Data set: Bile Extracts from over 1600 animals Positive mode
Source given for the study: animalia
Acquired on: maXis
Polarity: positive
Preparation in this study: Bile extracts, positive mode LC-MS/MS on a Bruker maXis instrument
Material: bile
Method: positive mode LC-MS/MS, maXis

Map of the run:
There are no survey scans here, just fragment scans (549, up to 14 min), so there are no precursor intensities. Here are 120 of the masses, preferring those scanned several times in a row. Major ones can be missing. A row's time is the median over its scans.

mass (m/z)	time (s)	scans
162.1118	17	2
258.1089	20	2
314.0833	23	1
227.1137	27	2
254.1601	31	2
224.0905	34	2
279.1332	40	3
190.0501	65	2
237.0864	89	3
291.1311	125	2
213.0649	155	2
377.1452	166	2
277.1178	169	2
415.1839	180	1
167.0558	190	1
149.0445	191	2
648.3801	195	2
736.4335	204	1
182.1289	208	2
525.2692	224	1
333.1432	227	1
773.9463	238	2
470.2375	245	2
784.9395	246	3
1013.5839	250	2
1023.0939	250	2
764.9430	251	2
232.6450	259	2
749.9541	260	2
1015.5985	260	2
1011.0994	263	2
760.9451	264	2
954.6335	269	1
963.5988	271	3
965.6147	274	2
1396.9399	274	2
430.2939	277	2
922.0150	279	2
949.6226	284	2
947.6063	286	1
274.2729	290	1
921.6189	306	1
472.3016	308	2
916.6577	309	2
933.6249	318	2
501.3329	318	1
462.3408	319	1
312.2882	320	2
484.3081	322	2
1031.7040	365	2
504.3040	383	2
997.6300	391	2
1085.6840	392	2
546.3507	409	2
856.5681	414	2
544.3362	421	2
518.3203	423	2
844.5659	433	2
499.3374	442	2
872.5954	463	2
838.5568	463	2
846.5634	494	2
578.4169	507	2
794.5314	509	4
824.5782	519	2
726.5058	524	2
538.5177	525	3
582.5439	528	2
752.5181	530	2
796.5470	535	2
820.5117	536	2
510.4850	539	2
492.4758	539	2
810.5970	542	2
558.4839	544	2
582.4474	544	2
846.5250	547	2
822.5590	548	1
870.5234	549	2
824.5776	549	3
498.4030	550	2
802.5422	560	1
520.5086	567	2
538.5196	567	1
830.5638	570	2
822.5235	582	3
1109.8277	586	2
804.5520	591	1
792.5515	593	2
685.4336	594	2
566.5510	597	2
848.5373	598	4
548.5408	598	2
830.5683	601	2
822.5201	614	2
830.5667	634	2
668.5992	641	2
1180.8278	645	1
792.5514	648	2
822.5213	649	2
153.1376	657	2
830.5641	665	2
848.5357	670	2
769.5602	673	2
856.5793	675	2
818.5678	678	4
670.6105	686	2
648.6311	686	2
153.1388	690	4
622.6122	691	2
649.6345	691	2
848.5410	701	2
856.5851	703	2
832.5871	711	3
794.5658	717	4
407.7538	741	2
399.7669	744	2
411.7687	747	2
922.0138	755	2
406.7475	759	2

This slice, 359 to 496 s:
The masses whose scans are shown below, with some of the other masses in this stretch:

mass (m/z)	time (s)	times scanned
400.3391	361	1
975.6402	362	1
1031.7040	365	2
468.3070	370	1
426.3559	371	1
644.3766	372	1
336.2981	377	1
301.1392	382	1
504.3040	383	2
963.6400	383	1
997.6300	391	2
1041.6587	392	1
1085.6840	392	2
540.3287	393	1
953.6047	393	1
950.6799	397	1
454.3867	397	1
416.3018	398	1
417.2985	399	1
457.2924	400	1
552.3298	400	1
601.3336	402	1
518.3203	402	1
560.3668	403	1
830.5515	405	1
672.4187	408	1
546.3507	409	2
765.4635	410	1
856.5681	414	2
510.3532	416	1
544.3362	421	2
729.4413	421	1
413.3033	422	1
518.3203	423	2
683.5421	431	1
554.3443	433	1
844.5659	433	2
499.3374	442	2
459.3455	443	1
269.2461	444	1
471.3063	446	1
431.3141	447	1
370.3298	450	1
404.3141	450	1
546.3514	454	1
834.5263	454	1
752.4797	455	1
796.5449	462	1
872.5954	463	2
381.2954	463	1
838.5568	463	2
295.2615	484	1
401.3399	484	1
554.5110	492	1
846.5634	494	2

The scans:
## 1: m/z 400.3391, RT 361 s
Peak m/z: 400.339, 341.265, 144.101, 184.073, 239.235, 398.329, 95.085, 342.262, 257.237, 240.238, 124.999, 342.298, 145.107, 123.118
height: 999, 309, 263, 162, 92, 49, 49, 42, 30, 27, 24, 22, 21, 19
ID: Losses from the precursor: C3H9N to 341.265. Fragments with one fitting formula: 123.118 C9H15+, 95.085 C7H11+. No confident formula. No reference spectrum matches.

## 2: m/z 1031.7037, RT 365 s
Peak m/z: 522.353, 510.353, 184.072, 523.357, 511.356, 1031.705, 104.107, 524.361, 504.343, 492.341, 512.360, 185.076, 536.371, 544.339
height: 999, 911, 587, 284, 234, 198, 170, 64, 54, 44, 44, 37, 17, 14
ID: Best ion formula, uncertain: C49H106N2NaO14P2+. Another ion of the same compound would help confirm this. Estimated probability 0.67.
Fragment ions:
104.107 = C5H14NO+
1031.705 = C49H106N2NaO14P2+ precursor

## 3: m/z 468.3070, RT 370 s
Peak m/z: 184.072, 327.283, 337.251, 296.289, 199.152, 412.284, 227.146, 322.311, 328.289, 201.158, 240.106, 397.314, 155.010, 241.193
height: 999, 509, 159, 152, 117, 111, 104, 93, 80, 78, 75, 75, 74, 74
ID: Best ion formula, uncertain: C22H47NO7P+. Estimated probability 0.89. Likely class: Glycerophospholipids.
Fragment ions:
155.010 = C3H8O5P+
241.193 = C18H25+
322.311 = C21H40NO+
337.251 = C17H38O4P+
412.284 = C19H43NO6P+

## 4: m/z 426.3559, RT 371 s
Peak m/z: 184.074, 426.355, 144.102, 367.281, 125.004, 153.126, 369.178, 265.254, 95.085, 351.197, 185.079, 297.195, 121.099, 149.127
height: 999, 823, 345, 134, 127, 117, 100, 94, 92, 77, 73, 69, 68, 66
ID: Losses from the precursor: C3H9N to 367.281. Tentative formulas, best first: C25H48NO4+ 0.61. The first would be C25H47NO4 as [M+H]+. If C25H48NO4+: assigned ions: 367.281 C22H39O4+, 265.254 C18H33O+, 153.126 C10H17O+, 144.102 C7H14NO2+, 95.085 C7H11+. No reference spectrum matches.

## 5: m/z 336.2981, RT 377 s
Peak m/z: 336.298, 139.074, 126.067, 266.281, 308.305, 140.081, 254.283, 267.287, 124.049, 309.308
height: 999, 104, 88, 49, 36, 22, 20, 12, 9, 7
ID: Likely formula C20H37N3O ([M+H]+, ion C20H38N3O+). Estimated probability 0.76.
Fragment ions:
124.049 = C5H6N3O+
126.067 = C5H8N3O+
140.081 = C6H10N3O+
254.283 = C17H36N+
308.305 = C19H38N3+
336.298 = C20H38N3O+ precursor

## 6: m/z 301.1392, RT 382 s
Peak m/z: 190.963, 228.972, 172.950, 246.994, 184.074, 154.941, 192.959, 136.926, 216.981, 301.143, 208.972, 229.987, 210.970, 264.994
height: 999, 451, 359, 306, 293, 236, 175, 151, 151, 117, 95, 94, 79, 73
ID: Best ion formula, uncertain: C16H22NaO4+. A better scan would help confirm this. Much of the strong signal is not assigned to this ion.

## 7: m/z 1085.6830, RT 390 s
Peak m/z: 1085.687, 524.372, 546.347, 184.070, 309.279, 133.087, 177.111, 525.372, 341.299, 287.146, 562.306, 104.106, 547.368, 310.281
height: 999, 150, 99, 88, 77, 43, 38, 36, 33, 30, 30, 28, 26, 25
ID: Best ion formula, uncertain: C52H108KN2O14P2+. Another ion of the same compound would help confirm this.

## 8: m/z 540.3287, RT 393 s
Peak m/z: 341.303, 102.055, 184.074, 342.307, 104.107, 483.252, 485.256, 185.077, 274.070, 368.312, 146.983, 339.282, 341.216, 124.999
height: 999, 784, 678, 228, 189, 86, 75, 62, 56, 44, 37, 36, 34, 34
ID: Likely formula C25H50NO9P ([M+H]+, ion C25H51NO9P+). Estimated probability 0.93. Likely class: Glycerophospholipids.
Candidates for C25H50NO9P [M+H]+, with the chance of each:
CCCCCCCCCCCCCCCCCC(=O)OCC(O)COP(=O)(O)OCC(N)C(=O)OC 10%
CCCCCCCCCCCCCCCCCC(=O)OCC(O)COP(=O)(O)OCC(NC)C(=O)O 4%
CCCCCCCCCCCCCCCCCC(=O)OCC(O)COP(=O)(O)OC(C)C(N)C(=O)O 4%
not listed 82%
Fragment ions:
102.055 = C4H8NO2+
104.107 = C5H14NO+
341.303 = C21H41O3+

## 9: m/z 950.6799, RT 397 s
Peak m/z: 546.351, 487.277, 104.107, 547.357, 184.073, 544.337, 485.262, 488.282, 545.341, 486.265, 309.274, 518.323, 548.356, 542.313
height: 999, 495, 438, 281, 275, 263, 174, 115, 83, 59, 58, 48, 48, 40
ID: Best ion formula, uncertain: C54H97NO10P+. Estimated probability 0.73.
Fragment ions:
104.107 = C5H14NO+
542.313 = C24H49NO10P+
544.337 = C28H51NO7P+

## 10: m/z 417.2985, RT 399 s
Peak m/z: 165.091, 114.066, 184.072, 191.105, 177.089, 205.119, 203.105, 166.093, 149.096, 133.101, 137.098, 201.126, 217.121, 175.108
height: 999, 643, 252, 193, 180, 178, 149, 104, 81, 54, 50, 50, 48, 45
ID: Likely formula C26H40O4 ([M+H]+, ion C26H41O4+). Estimated probability 0.73.
Fragment ions:
133.101 = C10H13+
149.096 = C10H13O+
165.091 = C10H13O2+
177.089 = C11H13O2+
191.105 = C12H15O2+
201.126 = C14H17O+
203.105 = C13H15O2+
217.121 = C14H17O2+

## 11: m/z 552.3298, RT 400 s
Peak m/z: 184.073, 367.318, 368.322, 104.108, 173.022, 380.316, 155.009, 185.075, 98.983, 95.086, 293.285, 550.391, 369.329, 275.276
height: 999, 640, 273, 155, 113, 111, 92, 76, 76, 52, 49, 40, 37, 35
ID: Tentatively the lipid LPS 20:1 (C26H50NO9P, [M+H]+). Estimated probability 0.62.
Fragment ions:
95.086 = C7H11+
104.108 = C5H14NO+
155.009 = C3H8O5P+
293.285 = C20H37O+
367.318 = C23H43O3+
380.316 = C23H42NO3+

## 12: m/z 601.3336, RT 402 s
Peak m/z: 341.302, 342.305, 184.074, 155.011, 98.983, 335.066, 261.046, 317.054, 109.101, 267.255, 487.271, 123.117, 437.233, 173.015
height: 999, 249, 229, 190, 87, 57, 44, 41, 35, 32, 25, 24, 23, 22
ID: Probably LPI 18:0, C27H53O12P, as [M+H]+. Estimated probability 0.73.
Fragment ions:
98.983 = H4O4P+
341.302 = C21H41O3+

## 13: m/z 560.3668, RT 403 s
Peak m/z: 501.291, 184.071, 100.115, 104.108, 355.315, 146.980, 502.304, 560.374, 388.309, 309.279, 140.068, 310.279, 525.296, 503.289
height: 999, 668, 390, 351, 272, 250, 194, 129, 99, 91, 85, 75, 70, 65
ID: Probably LPC 19:0, C27H56NO7P, as [M+Na]+. Estimated probability 0.84.
Fragment ions:
104.108 = C5H14NO+
140.068 = C5H11NNaO2+
309.279 = C20H37O2+
501.291 = C24H47NaO7P+
560.374 = C27H56NNaO7P+ precursor

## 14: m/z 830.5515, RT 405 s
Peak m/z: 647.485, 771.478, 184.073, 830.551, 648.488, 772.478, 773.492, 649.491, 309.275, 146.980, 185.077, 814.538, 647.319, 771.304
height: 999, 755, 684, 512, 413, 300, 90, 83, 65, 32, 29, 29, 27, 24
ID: Probably PC 34:1;O3, C42H82NO11P, as [M+Na]+. Estimated probability 0.81.
Fragment ions:
309.275 = C18H38NaO2+
771.478 = C39H73NaO11P+
772.478 = C38H72NNaO11P+
773.492 = C39H75NaO11P+
830.551 = C42H82NNaO11P+ precursor

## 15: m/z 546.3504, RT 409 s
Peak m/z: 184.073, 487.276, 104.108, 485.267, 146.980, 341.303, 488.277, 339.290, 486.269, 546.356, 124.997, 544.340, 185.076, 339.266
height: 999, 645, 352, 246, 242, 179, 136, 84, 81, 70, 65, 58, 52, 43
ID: Composition C26H54NNaO7P+; not identified further. Estimated probability 0.98. Likely class: Glycerophospholipids. A better scan would help confirm this.
Fragment ions:
104.108 = C5H14NO+
339.290 = C21H39O3+
341.303 = C21H41O3+
487.276 = C23H45NaO7P+
546.356 = C26H54NNaO7P+ precursor

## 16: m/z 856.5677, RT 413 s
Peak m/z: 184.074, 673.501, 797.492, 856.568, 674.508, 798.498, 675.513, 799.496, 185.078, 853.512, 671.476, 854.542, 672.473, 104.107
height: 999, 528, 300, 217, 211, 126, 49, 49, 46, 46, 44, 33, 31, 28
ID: Best ion formula, uncertain: C44H84NNaO11P+. Estimated probability 0.59.
Fragment ions:
797.492 = C41H75NaO11P+
856.568 = C44H84NNaO11P+ precursor

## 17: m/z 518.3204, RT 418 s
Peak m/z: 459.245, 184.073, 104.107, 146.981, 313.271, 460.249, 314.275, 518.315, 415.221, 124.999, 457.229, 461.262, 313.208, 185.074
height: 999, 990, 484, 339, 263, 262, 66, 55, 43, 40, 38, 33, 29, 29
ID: Composition C24H50NNaO7P+; not identified further. Estimated probability 1.00. Likely class: Glycerophospholipids.
Fragment ions:
104.107 = C5H14NO+
146.981 = C2H5NaO4P+
313.271 = C19H37O3+
415.221 = C19H37NaO6P+
459.245 = C21H41NaO7P+
518.315 = C24H50NNaO7P+ precursor

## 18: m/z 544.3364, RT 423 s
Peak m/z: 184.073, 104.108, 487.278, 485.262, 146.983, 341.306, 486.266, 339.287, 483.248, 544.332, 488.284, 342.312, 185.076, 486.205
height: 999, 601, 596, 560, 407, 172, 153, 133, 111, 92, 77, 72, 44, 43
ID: Composition C26H52NNaO7P+; not identified further. Estimated probability 0.95. Likely class: Glycerophospholipids.
Fragment ions:
104.108 = C5H14NO+
341.306 = C21H41O3+
485.262 = C23H43NaO7P+
487.278 = C23H45NaO7P+

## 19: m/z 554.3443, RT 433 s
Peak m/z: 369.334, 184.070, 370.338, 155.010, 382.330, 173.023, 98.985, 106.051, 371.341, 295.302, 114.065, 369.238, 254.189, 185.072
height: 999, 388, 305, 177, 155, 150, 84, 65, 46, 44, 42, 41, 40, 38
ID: Probably LPS 20:0, C26H52NO9P, as [M+H]+. Estimated probability 0.74.
Fragment ions:
98.985 = H4O4P+
155.010 = C3H8O5P+
369.238 = C17H38O6P+
369.334 = C23H45O3+
382.330 = C23H44NO3+

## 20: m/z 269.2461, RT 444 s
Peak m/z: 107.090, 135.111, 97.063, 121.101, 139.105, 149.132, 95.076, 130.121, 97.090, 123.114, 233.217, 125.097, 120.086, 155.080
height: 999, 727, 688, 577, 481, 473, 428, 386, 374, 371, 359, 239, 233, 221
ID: Likely formula C17H32O2 ([M+H]+, ion C17H33O2+). Much of the strong signal is not assigned to this ion.

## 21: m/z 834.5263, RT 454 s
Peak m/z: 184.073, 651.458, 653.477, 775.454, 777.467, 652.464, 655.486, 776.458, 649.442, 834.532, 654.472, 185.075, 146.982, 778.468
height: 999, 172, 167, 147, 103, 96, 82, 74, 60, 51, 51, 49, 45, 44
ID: Best ion formula, uncertain: C44H78NNaO10P+. Estimated probability 0.58. Likely class: Glycerophospholipids.
Fragment ions:
146.982 = C2H5NaO4P+
775.454 = C41H69NaO10P+
777.467 = C41H71NaO10P+
834.532 = C44H78NNaO10P+ precursor

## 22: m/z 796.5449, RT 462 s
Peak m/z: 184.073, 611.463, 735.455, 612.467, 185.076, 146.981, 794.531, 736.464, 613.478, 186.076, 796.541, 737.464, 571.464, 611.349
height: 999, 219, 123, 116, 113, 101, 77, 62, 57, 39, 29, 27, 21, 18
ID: Best ion formula, uncertain: C42H80NNaO9P+. Estimated probability 0.64.
Fragment ions:
146.981 = C2H5NaO4P+
796.541 = C42H80NNaO9P+ precursor

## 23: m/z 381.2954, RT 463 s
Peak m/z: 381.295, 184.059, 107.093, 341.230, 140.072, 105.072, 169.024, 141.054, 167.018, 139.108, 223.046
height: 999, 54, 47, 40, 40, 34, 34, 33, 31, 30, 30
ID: Composition C21H42NaO4+; not identified further. Another ion of the same compound would help confirm this.

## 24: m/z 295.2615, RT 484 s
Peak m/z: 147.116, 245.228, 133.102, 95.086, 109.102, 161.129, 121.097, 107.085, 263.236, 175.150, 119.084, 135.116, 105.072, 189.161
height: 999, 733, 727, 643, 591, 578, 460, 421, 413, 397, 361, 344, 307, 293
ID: Composition C19H35O2+; not identified further. A better scan would help confirm this. Estimated probability 0.91.
Fragment ions:
95.086 = C7H11+
107.085 = C8H11+
109.102 = C8H13+
119.084 = C9H11+
133.102 = C10H13+
135.116 = C10H15+
147.116 = C11H15+
245.228 = C18H29+
263.236 = C18H31O+

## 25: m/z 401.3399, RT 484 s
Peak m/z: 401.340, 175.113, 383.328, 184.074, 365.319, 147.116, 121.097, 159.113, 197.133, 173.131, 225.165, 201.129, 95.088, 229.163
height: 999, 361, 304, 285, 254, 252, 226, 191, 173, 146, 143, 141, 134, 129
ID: Losses from the precursor: H2O to 383.328, 2 H2O to 365.319. No confident formula. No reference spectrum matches.

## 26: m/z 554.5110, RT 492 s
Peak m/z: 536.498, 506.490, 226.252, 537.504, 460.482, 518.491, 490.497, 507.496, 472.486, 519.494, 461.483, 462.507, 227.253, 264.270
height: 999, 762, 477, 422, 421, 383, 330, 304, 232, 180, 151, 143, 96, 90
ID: Composition C34H68NO4+; not identified further. A better scan would help confirm this.

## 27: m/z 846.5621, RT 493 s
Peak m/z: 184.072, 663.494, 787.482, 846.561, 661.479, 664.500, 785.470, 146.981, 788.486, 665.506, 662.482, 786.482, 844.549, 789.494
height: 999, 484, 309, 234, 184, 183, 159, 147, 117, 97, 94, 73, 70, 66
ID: Best ion formula, uncertain: C46H82NNaO9P+. The call may need more than this one scan. Estimated probability 0.61.
Fragment ions:
146.981 = C2H5NaO4P+
787.482 = C43H73NaO9P+
846.561 = C46H82NNaO9P+ precursor

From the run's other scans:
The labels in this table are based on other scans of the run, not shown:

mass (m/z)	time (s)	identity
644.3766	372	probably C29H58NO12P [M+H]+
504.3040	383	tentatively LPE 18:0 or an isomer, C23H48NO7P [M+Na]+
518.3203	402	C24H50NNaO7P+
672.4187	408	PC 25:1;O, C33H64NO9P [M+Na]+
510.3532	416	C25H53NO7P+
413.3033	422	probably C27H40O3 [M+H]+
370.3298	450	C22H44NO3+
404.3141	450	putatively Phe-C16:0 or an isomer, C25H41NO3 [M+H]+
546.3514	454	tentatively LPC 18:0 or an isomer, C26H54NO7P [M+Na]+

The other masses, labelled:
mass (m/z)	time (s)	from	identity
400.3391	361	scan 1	not assigned
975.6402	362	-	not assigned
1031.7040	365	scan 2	tentatively C49H106N2NaO14P2+
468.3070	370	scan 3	tentatively C22H47NO7P+
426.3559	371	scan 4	not assigned
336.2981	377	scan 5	probably C20H37N3O [M+H]+
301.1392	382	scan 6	tentatively C16H22NaO4+ (the spectrum may be mixed)
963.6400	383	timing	probably [2M+H]+ of the molecule that gives 504.3040 (tentatively LPE 18:0 or an isomer)
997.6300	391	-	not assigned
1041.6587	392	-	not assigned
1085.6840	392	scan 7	tentatively C52H108KN2O14P2+
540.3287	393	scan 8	probably C25H50NO9P [M+H]+
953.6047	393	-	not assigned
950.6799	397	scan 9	tentatively C54H97NO10P+
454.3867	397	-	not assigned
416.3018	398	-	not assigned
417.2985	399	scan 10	probably C26H40O4 [M+H]+
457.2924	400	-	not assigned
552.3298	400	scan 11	tentatively LPS 20:1, C26H50NO9P [M+H]+
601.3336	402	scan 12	likely LPI 18:0, C27H53O12P [M+H]+
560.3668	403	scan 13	likely LPC 19:0, C27H56NO7P [M+Na]+
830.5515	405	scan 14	likely PC 34:1;O3, C42H82NO11P [M+Na]+
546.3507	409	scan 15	probably C26H54NNaO7P+
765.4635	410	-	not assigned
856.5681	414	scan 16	tentatively C44H84NNaO11P+
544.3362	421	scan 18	C26H52NNaO7P+
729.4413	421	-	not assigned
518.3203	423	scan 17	C24H50NNaO7P+
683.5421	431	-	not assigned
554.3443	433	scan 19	likely LPS 20:0, C26H52NO9P [M+H]+
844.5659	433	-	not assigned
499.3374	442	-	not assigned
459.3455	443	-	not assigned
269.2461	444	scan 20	probably C17H32O2 [M+H]+ (the spectrum may be mixed)
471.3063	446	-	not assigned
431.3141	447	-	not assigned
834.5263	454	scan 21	tentatively C44H78NNaO10P+
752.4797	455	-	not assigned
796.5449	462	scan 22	tentatively C42H80NNaO9P+
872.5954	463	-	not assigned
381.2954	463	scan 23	probably C21H42NaO4+
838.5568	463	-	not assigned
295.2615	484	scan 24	probably C19H35O2+
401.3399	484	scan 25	not assigned
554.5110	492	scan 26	probably C34H68NO4+
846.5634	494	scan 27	tentatively C46H82NNaO9P+

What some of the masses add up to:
- At 383 s, 2 masses probably come from one molecule, tentatively LPE 18:0 or an isomer (C23H48NO7P): 504.3040 [M+Na]+ and 963.6400 [2M+H]+.